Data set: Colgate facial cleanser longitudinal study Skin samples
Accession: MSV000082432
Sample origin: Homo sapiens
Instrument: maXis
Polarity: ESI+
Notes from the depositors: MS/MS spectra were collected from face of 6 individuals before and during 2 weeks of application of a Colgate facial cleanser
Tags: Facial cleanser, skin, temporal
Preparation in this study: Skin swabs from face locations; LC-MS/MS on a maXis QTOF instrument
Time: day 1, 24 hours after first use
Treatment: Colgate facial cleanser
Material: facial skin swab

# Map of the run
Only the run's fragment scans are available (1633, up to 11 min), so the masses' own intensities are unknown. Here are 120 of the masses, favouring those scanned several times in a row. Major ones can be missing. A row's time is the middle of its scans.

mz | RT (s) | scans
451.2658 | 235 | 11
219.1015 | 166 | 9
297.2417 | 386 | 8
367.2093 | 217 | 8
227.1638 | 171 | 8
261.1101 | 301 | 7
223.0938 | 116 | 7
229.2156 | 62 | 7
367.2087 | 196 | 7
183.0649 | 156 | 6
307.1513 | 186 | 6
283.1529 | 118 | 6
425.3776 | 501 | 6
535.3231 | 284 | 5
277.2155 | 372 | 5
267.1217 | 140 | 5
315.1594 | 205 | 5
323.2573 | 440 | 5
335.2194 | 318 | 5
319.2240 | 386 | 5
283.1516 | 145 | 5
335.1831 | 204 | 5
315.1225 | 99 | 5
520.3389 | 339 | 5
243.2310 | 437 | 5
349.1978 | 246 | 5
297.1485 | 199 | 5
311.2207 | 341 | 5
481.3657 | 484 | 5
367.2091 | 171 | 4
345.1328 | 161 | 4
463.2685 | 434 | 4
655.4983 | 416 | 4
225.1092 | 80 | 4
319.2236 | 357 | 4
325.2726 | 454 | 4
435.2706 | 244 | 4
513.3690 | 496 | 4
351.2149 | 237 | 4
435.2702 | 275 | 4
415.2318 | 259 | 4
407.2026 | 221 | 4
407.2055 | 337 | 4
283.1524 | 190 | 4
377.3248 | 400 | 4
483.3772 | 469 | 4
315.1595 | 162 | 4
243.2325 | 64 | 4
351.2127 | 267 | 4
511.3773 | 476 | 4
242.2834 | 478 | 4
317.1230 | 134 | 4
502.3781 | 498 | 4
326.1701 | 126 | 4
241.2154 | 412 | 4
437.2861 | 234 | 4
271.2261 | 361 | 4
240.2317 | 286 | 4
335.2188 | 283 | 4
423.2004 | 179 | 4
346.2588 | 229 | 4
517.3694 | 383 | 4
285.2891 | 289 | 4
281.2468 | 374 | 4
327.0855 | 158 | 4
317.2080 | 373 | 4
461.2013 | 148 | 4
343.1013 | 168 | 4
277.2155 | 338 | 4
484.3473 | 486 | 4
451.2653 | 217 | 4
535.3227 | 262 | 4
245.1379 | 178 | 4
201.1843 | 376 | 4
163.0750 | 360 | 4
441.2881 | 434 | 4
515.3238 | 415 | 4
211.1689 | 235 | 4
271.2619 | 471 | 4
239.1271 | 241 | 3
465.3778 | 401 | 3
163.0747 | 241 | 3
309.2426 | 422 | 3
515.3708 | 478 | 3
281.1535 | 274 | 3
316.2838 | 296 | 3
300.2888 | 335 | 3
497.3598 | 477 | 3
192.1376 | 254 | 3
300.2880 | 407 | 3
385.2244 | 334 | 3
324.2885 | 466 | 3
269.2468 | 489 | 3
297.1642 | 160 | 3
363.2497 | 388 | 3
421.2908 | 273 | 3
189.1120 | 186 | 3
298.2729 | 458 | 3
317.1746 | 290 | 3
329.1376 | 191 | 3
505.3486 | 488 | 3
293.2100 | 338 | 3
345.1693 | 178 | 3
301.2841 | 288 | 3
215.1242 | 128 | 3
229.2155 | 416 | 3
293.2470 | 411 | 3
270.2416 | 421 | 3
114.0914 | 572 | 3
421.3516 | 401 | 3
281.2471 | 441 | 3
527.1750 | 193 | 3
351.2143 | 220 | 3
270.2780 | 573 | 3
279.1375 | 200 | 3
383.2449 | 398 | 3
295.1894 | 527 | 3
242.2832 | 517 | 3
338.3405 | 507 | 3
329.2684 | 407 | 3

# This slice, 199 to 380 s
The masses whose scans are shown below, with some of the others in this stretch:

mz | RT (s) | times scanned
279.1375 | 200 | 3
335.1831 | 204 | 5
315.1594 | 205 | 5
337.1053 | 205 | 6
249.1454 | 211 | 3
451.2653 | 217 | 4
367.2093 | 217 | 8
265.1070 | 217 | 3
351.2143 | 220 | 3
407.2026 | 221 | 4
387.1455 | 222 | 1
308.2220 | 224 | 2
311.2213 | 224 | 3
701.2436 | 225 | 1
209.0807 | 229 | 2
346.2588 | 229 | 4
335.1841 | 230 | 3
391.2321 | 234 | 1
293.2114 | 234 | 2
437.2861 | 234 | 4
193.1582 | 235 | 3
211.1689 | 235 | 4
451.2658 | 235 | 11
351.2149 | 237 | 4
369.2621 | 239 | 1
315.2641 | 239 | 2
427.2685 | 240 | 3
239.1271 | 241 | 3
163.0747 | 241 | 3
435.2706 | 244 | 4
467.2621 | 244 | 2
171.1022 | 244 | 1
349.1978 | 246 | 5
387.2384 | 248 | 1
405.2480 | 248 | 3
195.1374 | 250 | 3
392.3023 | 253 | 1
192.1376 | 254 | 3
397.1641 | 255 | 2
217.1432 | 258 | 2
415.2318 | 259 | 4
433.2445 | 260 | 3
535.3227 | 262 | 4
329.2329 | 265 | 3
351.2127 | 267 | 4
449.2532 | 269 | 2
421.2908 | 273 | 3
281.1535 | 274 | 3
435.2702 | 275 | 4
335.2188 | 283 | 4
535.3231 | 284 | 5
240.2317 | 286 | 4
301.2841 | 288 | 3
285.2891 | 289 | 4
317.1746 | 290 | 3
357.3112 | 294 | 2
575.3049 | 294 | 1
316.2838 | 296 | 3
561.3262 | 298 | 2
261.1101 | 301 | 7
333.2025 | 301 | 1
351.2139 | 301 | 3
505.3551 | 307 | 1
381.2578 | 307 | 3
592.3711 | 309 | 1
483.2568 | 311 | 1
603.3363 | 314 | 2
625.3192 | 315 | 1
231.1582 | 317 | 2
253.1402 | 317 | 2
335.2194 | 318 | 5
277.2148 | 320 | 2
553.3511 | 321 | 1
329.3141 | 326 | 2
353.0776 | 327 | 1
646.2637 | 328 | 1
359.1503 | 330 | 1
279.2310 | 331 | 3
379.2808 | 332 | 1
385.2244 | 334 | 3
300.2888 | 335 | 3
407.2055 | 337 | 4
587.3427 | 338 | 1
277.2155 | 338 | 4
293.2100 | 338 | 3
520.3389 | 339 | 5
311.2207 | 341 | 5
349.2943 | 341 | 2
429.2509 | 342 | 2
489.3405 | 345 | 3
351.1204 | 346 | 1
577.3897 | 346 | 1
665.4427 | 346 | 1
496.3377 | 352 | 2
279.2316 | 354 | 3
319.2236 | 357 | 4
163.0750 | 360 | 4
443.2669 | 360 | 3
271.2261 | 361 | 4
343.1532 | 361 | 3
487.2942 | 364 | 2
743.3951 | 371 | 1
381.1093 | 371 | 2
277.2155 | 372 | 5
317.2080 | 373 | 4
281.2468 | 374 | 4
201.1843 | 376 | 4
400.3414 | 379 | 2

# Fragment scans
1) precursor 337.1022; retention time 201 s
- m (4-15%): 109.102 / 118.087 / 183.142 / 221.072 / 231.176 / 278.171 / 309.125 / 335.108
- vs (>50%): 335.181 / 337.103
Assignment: Ion formula probably C18H18NaO5+. Another ion of the same compound would help confirm this.

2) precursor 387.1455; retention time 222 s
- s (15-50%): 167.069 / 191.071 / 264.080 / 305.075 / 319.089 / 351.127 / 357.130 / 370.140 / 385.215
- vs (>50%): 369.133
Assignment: Ion formula probably C21H23O7+. A better scan would help confirm this. Some main peaks are unassigned, so the spectrum may be mixed.

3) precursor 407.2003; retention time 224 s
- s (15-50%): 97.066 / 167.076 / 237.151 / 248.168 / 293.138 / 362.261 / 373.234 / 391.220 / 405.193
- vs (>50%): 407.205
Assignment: By mass alone: 97.066 C6H9O+. Formula: undetermined. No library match.

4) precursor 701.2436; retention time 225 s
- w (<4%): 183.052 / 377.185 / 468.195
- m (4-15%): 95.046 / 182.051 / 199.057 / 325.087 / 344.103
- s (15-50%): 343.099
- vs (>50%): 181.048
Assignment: Fragments: 343.099 C22H15O4+, 325.087 C22H13O3+, 181.048 C9H9O4+. Ion C35H41O15+, likely [M+H]+ of C35H40O15; structure open. (p = 0.77).
Chance of each structure for C35H40O15 [M+H]+:
- COc1cc(C2OCC3C(c4ccc(OC5OC(COC(=O)c6cc(OC)c(O)c(OC)c6)C(O)C(O)C5O)c(OC)c4)OCC23)ccc1O (in silico) 19%
- not listed 81%

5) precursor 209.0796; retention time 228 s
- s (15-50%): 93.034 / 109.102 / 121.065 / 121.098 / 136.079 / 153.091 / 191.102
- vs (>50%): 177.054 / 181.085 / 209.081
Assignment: Losses from the precursor: CO to 181.085, CH4O to 177.054. Assigned ions: 181.085 C10H13O3+, 177.054 C10H9O3+, 121.065 C8H9O+, 109.102 C8H13+. Ion C11H13O4+, likely [M+H]+ of C11H12O4; structure open. (p = 0.83).
Chance of each structure for C11H12O4 [M+H]+:
- Methyl ferulate, COC(=O)C=Cc1ccc(O)c(OC)c1 15%
- not listed 85%

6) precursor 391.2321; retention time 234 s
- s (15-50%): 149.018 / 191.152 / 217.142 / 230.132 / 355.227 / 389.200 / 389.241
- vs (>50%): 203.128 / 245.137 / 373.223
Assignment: Losses from the precursor: H2O to 373.223. Fragments: 373.223 C19H33O7+, 245.137 C12H21O5+, 203.128 C10H19O4+. Ion formula probably C19H35O8+.

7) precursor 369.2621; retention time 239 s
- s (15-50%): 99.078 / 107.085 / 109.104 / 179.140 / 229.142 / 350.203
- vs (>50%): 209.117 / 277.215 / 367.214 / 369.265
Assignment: Assigned ions: 277.215 C18H29O2+, 229.142 C12H21O4+, 209.117 C12H17O3+, 107.085 C8H11+. Ion formula probably C21H37O5+. Some main peaks are unassigned, so the spectrum may be mixed.

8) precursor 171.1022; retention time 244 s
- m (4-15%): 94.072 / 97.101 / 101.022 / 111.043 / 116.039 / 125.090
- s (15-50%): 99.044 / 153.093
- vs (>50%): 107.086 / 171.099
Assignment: Losses from the precursor: H2O to 153.093, CH2O2 + H2O to 107.086. By mass alone: 107.086 C8H11+, 97.101 C7H13+. Formula: undetermined. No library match.

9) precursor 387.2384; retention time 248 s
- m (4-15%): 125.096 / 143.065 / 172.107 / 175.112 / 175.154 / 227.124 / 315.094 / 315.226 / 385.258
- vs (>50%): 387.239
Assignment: Ion formula probably C20H35O7+. Another ion of the same compound would help confirm this.

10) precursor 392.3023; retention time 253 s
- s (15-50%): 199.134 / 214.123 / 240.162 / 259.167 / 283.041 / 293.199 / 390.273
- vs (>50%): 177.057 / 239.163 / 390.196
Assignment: Ion formula probably C20H42NO6+. A better scan would help confirm this. Some main peaks are unassigned, so the spectrum may be mixed.

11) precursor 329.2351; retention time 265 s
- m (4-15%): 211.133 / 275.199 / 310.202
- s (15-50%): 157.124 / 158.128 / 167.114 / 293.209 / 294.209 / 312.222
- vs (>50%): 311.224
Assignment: Losses from the precursor: H2O to 311.224. Formula: undetermined. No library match.

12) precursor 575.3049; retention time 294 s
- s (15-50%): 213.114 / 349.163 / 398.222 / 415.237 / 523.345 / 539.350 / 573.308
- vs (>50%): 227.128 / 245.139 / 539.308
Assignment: Ion formula C28H47O12+; adduct and structure open. A better scan would help confirm this.

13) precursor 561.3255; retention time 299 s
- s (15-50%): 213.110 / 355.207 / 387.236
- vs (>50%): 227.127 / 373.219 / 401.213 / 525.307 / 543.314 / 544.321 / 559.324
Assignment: Losses from the precursor: H2O to 543.314, 2 H2O to 525.307. Ion formula probably C28H49O11+.

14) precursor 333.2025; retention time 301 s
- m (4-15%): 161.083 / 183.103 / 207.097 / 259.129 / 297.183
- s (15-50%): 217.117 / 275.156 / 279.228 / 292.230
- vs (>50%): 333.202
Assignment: Losses from the precursor: 2 H2O to 297.183. Ion formula C18H30NaO4+; adduct and structure open. Another ion of the same compound would help confirm this.

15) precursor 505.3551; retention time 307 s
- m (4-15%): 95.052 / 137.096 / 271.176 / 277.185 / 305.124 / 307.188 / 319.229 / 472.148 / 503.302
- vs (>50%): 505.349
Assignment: Ion formula probably C30H49O6+. A better scan would help confirm this.

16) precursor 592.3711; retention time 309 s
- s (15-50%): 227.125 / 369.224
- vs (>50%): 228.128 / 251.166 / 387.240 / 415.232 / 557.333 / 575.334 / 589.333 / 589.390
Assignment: Losses from the precursor: H2O + NH3 to 557.333. Ion formula C29H54NO11+; adduct and structure open. A better scan would help confirm this.

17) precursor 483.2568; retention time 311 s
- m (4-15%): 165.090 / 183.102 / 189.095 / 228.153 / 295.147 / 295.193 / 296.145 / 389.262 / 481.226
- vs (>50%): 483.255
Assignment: Ion formula probably C23H40NaO9+. Another ion of the same compound would help confirm this.

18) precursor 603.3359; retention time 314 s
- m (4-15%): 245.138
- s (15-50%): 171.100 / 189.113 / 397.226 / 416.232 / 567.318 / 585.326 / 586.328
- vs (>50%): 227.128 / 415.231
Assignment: Losses from the precursor: H2O to 585.326, 2 H2O to 567.318. Peaks explained: 415.231 C21H35O8+, 227.128 C12H19O4+. Ion formula probably C30H51O12+.

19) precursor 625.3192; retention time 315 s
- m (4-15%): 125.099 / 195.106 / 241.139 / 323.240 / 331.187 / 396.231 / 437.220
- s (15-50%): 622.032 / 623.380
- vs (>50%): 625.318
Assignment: Ion formula probably C30H50NaO12+. A better scan would help confirm this.

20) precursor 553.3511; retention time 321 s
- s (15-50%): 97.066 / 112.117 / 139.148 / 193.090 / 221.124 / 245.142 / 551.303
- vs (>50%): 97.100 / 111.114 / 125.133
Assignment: By mass alone: 139.148 C10H19+, 125.133 C9H17+, 97.100 C7H13+, 97.066 C6H9O+. Formula: undetermined. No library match.

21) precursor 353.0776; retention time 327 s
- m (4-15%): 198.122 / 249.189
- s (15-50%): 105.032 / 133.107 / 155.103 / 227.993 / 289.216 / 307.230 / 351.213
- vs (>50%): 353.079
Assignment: Ion formula probably C18H18KO5+. Another ion of the same compound would help confirm this.

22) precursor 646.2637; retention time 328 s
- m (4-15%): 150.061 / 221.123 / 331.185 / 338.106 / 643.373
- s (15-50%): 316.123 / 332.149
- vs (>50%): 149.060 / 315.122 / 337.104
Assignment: [2M+NH4]+ of C18H18O5; best candidate, uncertain: Diethylene glycol dibenzoate, O=C(OCCOCCOC(=O)c1ccccc1)c1ccccc1. Another ion of the same compound would help confirm this. (p = 0.69)

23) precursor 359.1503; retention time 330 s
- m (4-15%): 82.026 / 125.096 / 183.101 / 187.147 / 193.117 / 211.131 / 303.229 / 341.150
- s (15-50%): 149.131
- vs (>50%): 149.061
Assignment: Ion C20H23O6+, likely [M+H]+ of C20H22O6; structure open. A better scan would help confirm this. (p = 0.73)

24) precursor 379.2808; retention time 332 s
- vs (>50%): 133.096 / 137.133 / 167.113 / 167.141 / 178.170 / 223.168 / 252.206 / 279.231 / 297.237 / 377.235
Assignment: Ion formula probably C23H39O4+. A better scan would help confirm this.

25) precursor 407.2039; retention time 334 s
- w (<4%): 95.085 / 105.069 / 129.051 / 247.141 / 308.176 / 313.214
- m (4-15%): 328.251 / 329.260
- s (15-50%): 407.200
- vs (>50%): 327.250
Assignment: Ion C17H36NaO7S+, likely [M+Na]+ of C17H36O7S; structure open. (p = 0.91). Likely class: Organic sulfuric acids and derivatives.
Chance of each structure for C17H36O7S [M+Na]+:
- 2-[2-(2-undecoxyethoxy)ethoxy]ethyl hydrogen sulfate, CCCCCCCCCCCOCCOCCOCCOS(=O)(=O)O 46%
- not listed 54%

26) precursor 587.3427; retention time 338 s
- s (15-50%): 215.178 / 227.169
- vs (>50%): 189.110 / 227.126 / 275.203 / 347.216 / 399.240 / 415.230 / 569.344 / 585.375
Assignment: Ion formula probably C30H51O11+. A better scan would help confirm this.

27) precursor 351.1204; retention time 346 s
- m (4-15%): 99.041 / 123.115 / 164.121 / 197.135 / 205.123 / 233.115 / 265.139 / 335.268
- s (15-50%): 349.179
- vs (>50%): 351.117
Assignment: Ion formula probably C19H20NaO5+. Another ion of the same compound would help confirm this.

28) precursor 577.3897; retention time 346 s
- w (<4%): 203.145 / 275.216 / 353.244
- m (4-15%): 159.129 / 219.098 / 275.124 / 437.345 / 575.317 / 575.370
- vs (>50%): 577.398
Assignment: Formula: undetermined. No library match.

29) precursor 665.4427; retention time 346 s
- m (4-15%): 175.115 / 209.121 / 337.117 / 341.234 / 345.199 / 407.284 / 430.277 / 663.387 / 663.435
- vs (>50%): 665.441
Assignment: Ion formula probably C32H66NaO12+. Another ion of the same compound would help confirm this.

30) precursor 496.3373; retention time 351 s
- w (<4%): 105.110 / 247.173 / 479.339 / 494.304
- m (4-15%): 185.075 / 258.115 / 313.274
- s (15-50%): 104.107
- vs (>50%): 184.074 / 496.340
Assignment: Assigned ions: 313.274 C19H37O3+, 184.074 C5H15NO4P+, 104.107 C5H14NO+. [M+H]+ of LPC 16:0, C24H50NO7P (rule-based lipid annotation). The spectrum gives chain length, not branching or attachment site.

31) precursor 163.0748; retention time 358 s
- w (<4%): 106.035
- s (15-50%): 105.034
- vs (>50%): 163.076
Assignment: Ion formula C10H11O2+; adduct and structure open. May be an in-source fragment. (p = 1.00)

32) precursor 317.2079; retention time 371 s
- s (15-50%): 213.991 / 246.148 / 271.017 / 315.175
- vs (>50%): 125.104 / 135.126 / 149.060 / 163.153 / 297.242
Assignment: Ion formula probably C20H29O3+. A better scan would help confirm this.

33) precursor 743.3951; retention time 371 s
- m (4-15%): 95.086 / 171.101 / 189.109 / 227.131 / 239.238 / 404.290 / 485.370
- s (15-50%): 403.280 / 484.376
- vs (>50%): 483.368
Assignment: A weak lead: PI 25:1;O2, C34H63O15P, [M+H]+. (p = 0.63)

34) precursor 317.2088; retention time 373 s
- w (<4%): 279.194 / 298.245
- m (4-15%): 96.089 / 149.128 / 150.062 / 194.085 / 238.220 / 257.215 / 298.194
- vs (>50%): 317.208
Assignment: Ion formula probably C20H29O3+. A better scan would help confirm this.

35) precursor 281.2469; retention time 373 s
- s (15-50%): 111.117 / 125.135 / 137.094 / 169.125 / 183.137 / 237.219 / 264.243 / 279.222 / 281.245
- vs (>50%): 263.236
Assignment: Losses from the precursor: H2O to 263.236. Ion formula C18H33O2+; adduct and structure open.

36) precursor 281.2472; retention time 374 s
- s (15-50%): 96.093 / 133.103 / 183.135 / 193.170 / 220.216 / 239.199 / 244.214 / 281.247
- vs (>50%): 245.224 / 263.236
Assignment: Losses from the precursor: H2O to 263.236, C3H6 to 239.199. Peaks explained: 263.236 C18H31O+, 245.224 C18H29+, 239.199 C15H27O2+. Ion formula C18H33O2+; adduct and structure open.

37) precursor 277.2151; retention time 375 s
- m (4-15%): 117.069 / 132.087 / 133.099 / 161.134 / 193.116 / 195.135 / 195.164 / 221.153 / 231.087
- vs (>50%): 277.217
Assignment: Losses from the precursor: C4H8 to 221.153. Assigned product ions: 221.153 C14H21O2+, 117.069 C9H9+. Ion C18H29O2+, likely [M+H]+ of C18H28O2; structure open.

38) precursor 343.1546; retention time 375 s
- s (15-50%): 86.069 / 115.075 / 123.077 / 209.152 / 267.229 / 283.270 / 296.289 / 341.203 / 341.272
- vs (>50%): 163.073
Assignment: Ion formula C20H23O5+; adduct and structure open. A better scan would help confirm this. Some main peaks are unassigned, so the spectrum may be mixed.

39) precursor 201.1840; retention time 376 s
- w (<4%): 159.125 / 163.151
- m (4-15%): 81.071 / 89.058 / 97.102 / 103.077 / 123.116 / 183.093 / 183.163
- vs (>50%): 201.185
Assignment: Ion formula C12H25O2+; adduct and structure open. A better scan would help confirm this.

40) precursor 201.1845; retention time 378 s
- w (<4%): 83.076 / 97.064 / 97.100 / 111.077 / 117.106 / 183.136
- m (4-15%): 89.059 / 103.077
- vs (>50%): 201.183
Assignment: Ion C12H25O2+, likely [M+H]+ of C12H24O2; structure open. A better scan would help confirm this. (p = 0.83)

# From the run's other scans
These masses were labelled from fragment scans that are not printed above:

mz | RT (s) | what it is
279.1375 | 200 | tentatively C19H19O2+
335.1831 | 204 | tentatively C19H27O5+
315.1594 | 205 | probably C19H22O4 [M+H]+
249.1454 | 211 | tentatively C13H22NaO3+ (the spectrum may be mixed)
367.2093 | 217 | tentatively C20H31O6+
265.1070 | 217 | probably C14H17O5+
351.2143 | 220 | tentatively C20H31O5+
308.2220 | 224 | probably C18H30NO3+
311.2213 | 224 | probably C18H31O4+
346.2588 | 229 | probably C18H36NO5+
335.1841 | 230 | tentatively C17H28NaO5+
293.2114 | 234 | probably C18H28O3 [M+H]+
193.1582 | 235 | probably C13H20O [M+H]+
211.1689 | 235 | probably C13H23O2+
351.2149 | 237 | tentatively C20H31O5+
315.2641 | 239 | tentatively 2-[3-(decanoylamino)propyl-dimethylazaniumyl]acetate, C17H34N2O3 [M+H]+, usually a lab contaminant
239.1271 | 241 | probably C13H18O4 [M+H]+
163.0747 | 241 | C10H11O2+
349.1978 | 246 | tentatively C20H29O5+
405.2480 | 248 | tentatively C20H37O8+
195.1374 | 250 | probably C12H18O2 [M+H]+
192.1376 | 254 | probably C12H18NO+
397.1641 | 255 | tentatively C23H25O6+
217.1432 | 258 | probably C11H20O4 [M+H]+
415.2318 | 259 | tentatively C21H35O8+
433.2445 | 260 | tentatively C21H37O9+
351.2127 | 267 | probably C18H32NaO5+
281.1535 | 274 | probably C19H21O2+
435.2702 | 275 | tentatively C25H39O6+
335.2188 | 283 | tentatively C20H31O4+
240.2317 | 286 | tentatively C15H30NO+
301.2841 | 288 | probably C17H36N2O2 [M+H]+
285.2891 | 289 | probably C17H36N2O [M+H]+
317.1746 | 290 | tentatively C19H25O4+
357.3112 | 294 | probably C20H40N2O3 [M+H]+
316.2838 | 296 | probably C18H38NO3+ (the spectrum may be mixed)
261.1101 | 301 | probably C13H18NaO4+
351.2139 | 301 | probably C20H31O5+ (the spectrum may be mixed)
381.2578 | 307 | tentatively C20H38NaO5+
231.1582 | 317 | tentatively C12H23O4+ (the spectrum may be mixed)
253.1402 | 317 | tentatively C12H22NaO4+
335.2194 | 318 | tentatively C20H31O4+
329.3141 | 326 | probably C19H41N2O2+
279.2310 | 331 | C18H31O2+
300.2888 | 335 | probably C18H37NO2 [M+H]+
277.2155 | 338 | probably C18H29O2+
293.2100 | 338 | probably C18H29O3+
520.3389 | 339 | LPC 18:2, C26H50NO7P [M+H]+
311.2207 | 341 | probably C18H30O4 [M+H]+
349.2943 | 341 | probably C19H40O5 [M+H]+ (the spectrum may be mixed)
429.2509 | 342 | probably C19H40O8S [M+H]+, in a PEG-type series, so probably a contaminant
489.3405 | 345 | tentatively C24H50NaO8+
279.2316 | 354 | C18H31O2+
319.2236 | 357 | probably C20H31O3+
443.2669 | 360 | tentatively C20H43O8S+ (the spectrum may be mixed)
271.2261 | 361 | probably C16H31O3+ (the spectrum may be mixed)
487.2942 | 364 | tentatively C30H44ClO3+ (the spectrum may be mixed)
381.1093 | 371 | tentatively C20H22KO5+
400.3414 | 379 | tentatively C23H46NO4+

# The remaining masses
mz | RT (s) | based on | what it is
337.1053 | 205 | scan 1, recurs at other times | tentatively C18H18NaO5+ (perhaps background, or a peak's tail)
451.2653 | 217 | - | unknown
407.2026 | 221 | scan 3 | unknown
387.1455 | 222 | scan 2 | tentatively C21H23O7+ (the spectrum may be mixed)
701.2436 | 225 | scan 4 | probably C35H40O15 [M+H]+
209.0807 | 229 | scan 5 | probably C11H12O4 [M+H]+
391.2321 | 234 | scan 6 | tentatively C19H35O8+
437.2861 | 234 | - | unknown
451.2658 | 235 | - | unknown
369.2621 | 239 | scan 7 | tentatively C21H37O5+ (the spectrum may be mixed)
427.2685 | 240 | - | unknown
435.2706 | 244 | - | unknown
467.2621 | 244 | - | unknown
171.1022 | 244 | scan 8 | unknown
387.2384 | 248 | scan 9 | tentatively C20H35O7+
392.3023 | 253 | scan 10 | tentatively C20H42NO6+ (the spectrum may be mixed)
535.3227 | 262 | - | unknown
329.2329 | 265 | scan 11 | unknown
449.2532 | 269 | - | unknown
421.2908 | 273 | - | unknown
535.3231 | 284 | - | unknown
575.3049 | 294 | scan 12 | probably C28H47O12+
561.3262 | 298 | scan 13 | tentatively C28H49O11+
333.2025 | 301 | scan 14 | probably C18H30NaO4+
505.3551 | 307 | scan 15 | tentatively C30H49O6+
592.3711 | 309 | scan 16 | probably C29H54NO11+
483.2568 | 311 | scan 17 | tentatively C23H40NaO9+
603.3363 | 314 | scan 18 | tentatively C30H51O12+
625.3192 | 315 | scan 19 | tentatively C30H50NaO12+
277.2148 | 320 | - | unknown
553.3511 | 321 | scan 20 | unknown
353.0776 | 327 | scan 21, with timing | probably [M+K]+ of the molecule that gives 646.2637 (tentatively Diethylene glycol dibenzoate), usually a lab contaminant
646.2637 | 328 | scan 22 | tentatively Diethylene glycol dibenzoate, C18H18O5 [2M+NH4]+, usually a lab contaminant
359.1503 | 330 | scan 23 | probably C20H22O6 [M+H]+
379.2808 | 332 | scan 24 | tentatively C23H39O4+
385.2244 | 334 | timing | probably [M+H]+ of the molecule that gives 407.2055 (C17H36O7S)
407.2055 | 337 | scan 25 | probably C17H36O7S [M+Na]+
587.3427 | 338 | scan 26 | tentatively C30H51O11+
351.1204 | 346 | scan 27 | tentatively C19H20NaO5+
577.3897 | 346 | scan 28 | unknown
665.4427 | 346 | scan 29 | tentatively C32H66NaO12+
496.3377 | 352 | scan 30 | LPC 16:0, C24H50NO7P [M+H]+
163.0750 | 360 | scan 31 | C10H11O2+
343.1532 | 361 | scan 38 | probably C20H23O5+ (the spectrum may be mixed)
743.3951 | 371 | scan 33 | tentatively PI 25:1;O2, C34H63O15P [M+H]+
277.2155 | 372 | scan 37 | probably C18H28O2 [M+H]+
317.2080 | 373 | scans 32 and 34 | tentatively C20H29O3+
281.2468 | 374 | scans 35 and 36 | probably C18H33O2+
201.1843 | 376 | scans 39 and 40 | probably C12H24O2 [M+H]+

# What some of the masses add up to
- At 328 s, 2 masses probably come from one molecule, tentatively Diethylene glycol dibenzoate (C18H18O5), usually a lab contaminant: 646.2637 [2M+NH4]+ and 353.0776 [M+K]+.
- At 337 s, 2 masses probably come from one molecule, C17H36O7S: 407.2055 [M+Na]+ and 385.2244 [M+H]+.